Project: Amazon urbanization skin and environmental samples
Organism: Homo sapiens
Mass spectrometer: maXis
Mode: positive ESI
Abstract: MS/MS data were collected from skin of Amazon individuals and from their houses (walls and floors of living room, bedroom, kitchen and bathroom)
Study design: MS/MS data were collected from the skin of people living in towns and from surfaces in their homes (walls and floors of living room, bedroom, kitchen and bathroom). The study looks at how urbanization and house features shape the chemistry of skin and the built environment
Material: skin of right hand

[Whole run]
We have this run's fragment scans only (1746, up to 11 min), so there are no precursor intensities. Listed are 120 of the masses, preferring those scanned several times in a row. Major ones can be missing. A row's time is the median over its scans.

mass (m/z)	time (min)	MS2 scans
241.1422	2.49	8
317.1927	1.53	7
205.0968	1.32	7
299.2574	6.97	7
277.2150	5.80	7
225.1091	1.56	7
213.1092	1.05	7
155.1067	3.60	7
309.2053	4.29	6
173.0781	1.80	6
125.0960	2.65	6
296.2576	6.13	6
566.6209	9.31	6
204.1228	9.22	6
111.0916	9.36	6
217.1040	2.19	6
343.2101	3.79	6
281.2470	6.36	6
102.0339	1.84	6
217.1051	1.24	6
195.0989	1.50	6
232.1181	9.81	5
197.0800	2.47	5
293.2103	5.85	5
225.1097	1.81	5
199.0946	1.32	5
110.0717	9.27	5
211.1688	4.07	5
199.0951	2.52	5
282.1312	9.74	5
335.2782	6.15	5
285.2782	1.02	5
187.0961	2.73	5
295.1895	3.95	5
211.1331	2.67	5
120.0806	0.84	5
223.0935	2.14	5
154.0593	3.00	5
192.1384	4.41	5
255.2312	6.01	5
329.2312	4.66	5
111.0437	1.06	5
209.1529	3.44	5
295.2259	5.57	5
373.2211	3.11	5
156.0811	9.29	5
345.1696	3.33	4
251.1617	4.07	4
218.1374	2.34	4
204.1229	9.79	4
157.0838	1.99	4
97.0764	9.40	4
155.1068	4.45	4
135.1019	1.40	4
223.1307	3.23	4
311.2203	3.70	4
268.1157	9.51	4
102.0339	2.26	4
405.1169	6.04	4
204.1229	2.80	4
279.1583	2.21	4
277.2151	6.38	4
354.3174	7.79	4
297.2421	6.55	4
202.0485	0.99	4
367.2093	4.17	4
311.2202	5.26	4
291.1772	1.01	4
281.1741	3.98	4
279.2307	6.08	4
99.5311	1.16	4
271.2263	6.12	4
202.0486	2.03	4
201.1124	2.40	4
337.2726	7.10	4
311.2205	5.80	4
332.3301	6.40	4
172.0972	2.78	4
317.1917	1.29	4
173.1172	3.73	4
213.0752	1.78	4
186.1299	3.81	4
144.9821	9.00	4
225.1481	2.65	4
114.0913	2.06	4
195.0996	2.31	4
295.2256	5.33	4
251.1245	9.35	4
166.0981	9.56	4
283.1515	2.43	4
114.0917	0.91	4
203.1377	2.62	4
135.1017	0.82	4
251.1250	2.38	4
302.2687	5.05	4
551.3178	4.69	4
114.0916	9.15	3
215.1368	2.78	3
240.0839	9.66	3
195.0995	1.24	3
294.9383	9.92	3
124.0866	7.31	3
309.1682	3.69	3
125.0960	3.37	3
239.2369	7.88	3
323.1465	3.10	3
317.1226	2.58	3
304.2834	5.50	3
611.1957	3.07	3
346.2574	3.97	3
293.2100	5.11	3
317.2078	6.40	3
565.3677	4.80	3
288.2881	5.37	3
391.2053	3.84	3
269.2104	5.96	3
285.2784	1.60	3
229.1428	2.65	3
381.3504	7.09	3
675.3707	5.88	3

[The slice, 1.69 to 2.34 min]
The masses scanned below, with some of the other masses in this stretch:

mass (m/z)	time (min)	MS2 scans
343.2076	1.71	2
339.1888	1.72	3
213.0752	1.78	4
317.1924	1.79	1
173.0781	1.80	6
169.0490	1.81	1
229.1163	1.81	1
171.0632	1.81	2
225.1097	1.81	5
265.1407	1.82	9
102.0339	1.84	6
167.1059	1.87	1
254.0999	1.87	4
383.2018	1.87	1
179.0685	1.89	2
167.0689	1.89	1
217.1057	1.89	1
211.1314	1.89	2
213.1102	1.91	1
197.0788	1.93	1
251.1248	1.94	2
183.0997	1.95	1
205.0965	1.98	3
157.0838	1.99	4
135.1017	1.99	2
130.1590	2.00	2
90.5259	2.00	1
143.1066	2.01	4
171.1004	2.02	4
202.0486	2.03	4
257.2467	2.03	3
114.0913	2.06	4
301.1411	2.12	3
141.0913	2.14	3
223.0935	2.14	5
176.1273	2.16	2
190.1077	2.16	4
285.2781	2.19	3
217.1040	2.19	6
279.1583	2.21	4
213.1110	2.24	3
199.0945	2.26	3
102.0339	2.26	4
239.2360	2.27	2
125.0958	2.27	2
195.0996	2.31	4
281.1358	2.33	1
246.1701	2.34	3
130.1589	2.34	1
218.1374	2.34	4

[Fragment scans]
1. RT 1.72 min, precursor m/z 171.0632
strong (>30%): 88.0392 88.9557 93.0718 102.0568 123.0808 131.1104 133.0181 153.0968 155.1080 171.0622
No confident match or formula.

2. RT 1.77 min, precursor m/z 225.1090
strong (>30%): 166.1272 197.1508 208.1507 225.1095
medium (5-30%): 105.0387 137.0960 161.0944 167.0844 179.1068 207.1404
Unassigned.

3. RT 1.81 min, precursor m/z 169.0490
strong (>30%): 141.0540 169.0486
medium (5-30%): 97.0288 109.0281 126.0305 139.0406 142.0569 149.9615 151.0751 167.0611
Ion formula probably C8H9O4+.

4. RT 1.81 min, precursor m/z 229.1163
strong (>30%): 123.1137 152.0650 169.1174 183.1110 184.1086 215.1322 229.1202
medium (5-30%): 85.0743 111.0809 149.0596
Precursor loses CH2O2 to 183.1110.

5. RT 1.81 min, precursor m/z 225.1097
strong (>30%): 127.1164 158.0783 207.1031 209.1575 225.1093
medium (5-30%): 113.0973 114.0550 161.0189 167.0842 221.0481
Ion formula probably C10H18NaO4+. The call may need more than this one scan. Some main peaks are unassigned, so the spectrum may be mixed.

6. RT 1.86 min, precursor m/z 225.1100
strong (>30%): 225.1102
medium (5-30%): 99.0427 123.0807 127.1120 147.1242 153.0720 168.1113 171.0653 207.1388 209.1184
Fragments with one fitting formula: 147.1242 C5H15N4O+.

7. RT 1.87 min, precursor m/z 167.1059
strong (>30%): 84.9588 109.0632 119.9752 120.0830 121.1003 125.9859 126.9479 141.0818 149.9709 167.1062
Ion formula probably C10H15O2+. Some main peaks are unassigned, so the spectrum may be mixed.

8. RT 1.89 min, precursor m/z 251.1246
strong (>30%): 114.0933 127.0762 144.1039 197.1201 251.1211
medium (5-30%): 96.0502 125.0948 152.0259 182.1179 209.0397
Fragments with one fitting formula: 127.0762 C7H11O2+.

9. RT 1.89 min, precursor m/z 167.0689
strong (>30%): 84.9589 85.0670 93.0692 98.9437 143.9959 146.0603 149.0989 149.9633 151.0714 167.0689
Precursor loses C2H2O3 to 93.0692. Fragments with one fitting formula: 93.0692 C7H9+.

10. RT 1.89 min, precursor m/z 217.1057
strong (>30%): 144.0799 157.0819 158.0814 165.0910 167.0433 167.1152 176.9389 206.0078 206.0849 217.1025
No confident match or formula.

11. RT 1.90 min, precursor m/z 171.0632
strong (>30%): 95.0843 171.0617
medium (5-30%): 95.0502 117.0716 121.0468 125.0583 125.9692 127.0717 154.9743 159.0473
Ion formula probably C6H12NaO4+.

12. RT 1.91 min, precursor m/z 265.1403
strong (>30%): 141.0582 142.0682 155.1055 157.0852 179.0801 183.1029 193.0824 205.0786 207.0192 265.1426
No confident match or formula.

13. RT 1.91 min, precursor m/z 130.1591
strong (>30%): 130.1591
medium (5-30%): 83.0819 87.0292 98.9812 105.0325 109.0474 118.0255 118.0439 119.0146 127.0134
Ion formula probably C8H20N+.

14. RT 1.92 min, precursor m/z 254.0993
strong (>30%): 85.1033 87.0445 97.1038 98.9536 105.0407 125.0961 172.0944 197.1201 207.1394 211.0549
Fragments with one fitting formula: 87.0445 C4H7O2+.

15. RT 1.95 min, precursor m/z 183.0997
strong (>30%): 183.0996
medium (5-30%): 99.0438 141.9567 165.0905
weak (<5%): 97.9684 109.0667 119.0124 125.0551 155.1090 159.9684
No annotation.

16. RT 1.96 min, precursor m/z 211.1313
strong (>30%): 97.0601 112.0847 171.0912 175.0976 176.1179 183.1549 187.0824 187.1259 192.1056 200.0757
Not annotated.

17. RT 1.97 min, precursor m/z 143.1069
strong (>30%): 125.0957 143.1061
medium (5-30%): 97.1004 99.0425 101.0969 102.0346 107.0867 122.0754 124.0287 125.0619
Composition C8H15O2+; not identified further.
Structure candidates for C8H14O2 [M+H]+, most likely first: CCCC1CCCC(=O)O1 (0.18) | gamma-Octanolactone, CCCCC1CCC(=O)O1 (0.10) | 4,6-dimethyloxepan-2-one, CC1COC(=O)CC(C)C1 (0.09) | 5-butyloxolan-3-one, CCCCC1CC(=O)CO1 (0.03) | none of these (0.60)
Peak formulas, by exact mass: 143.1061: C8H15O2+ precursor | 125.0957: C8H13O+ | 101.0969: C6H13O+ | 97.1004: C7H13+

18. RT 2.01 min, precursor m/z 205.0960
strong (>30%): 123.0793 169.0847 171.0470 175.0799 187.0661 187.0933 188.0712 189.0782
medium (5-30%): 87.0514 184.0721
Ion formula probably C11H13N2O2+. A better scan would help confirm this. Some main peaks are unassigned, so the spectrum may be mixed.

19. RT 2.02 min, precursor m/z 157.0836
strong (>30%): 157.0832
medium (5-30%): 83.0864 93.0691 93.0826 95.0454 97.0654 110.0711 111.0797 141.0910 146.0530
Ion formula probably C6H14NaO3+.

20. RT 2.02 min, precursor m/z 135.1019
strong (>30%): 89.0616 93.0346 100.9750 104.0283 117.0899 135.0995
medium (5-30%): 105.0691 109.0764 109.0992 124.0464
Not annotated.

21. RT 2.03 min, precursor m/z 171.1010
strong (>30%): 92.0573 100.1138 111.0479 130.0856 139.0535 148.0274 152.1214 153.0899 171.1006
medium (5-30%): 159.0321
Ion formula probably C9H15O3+. Some main peaks are unassigned, so the spectrum may be mixed.

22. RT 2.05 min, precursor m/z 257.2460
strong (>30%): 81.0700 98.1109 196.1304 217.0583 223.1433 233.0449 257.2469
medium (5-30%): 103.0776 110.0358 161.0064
Ion formula probably C16H33O2+. A better scan would help confirm this. Some main peaks are unassigned, so the spectrum may be mixed.

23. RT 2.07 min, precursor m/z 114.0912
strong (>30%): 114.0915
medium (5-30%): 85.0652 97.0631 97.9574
Composition C6H12NO+; not identified further. A better scan would help confirm this.

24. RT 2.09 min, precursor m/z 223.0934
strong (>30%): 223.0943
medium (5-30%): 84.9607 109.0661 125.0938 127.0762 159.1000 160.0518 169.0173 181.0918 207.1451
Ion formula probably C10H16NaO4+. A better scan would help confirm this.

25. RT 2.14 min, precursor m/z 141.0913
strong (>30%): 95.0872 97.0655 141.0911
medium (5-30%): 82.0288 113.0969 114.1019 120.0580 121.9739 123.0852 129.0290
Composition C8H13O2+; not identified further.

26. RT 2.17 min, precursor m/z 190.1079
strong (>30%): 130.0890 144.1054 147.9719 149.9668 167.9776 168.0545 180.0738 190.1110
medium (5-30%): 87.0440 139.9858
Fragments with one fitting formula: 87.0440 C4H7O2+.

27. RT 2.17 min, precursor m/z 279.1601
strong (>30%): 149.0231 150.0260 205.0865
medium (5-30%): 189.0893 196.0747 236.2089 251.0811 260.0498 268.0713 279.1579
Likely formula C16H22O4 ([M+H]+, ion C16H23O4+). Some main peaks are unassigned, so the spectrum may be mixed.

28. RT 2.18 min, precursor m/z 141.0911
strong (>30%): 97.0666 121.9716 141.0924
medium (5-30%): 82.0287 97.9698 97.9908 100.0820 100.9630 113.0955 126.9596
Ion formula probably C8H13O2+. Some main peaks are unassigned, so the spectrum may be mixed.

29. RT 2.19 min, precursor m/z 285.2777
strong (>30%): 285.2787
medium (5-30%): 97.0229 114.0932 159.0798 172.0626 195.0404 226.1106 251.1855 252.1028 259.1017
Ion formula probably C18H37O2+. A better scan would help confirm this. Some main peaks are unassigned, so the spectrum may be mixed.

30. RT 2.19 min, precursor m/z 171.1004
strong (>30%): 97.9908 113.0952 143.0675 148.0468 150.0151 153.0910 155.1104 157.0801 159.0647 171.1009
Ion formula probably C9H15O3+. A better scan would help confirm this. Some main peaks are unassigned, so the spectrum may be mixed.

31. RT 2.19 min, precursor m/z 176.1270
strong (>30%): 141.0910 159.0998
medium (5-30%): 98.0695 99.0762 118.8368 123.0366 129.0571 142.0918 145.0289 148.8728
Composition C8H18NO3+; not identified further. A better scan would help confirm this. Some main peaks are unassigned, so the spectrum may be mixed.

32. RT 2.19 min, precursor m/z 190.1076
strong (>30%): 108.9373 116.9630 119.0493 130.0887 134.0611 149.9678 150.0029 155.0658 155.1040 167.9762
Ion formula probably C8H16NO4+. Some main peaks are unassigned, so the spectrum may be mixed.

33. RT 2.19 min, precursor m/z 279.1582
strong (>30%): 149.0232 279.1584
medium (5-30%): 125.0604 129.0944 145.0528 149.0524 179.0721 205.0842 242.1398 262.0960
Ion formula probably C16H23O4+. Some main peaks are unassigned, so the spectrum may be mixed.

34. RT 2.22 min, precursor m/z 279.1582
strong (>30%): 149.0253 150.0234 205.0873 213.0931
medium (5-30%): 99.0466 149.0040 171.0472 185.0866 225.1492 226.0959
Ion formula probably C16H23O4+. A better scan would help confirm this. Some main peaks are unassigned, so the spectrum may be mixed.

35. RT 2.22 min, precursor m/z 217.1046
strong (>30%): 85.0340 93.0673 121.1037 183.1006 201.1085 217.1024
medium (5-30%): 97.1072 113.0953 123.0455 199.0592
Unknown.

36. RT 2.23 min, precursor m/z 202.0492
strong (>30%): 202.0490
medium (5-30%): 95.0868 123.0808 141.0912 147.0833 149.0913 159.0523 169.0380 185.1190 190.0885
Unassigned.

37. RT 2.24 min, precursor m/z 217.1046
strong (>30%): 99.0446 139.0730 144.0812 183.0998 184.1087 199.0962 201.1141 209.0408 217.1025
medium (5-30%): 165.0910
No annotation.

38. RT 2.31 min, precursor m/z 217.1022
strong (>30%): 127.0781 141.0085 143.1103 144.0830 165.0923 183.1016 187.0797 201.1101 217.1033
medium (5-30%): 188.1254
No confident match or formula.

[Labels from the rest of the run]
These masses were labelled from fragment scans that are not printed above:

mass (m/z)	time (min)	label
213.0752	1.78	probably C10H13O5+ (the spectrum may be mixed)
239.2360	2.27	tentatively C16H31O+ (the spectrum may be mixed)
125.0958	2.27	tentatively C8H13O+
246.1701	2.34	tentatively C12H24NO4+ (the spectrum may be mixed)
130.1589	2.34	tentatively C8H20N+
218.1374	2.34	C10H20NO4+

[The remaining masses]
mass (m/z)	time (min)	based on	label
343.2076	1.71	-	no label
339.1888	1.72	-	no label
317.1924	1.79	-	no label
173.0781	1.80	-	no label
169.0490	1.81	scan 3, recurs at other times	tentatively C8H9O4+ (perhaps background, or a peak's tail)
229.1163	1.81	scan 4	no label
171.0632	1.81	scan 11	tentatively C6H12NaO4+
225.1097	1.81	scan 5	tentatively C10H18NaO4+ (the spectrum may be mixed)
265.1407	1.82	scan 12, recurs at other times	no label (perhaps background, or a peak's tail)
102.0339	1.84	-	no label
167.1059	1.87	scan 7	tentatively C10H15O2+ (the spectrum may be mixed)
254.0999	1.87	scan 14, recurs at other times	no label (perhaps background, or a peak's tail)
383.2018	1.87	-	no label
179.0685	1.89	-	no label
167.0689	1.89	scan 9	no label
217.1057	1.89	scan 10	no label
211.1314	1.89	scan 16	no label
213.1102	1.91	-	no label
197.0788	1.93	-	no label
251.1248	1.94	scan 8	no label
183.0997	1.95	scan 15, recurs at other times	no label (perhaps background, or a peak's tail)
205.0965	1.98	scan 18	tentatively C11H13N2O2+ (the spectrum may be mixed)
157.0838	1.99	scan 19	tentatively C6H14NaO3+
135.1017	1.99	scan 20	no label
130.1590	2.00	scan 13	tentatively C8H20N+
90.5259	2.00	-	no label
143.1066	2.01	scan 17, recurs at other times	C8H15O2+ (perhaps background, or a peak's tail)
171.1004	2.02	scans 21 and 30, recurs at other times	tentatively C9H15O3+ (the spectrum may be mixed) (perhaps background, or a peak's tail)
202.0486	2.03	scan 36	no label
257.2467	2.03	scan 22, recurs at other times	tentatively C16H33O2+ (the spectrum may be mixed) (perhaps background, or a peak's tail)
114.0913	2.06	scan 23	probably C6H12NO+
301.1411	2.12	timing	probably [M+Na]+ of the molecule that gives 279.1583 (C16H22O4)
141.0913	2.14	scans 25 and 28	probably C8H13O2+
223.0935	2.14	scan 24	tentatively C10H16NaO4+
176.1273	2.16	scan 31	probably C8H18NO3+ (the spectrum may be mixed)
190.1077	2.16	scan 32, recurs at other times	tentatively C8H16NO4+ (the spectrum may be mixed) (perhaps background, or a peak's tail)
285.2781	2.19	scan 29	tentatively C18H37O2+ (the spectrum may be mixed)
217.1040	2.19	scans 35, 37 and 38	no label
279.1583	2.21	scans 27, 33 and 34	probably C16H22O4 [M+H]+ (the spectrum may be mixed)
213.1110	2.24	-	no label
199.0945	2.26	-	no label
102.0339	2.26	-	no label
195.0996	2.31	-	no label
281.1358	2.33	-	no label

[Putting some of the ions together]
- At 2.21 min, 2 masses probably come from one molecule, C16H22O4: 279.1583 [M+H]+ and 301.1411 [M+Na]+.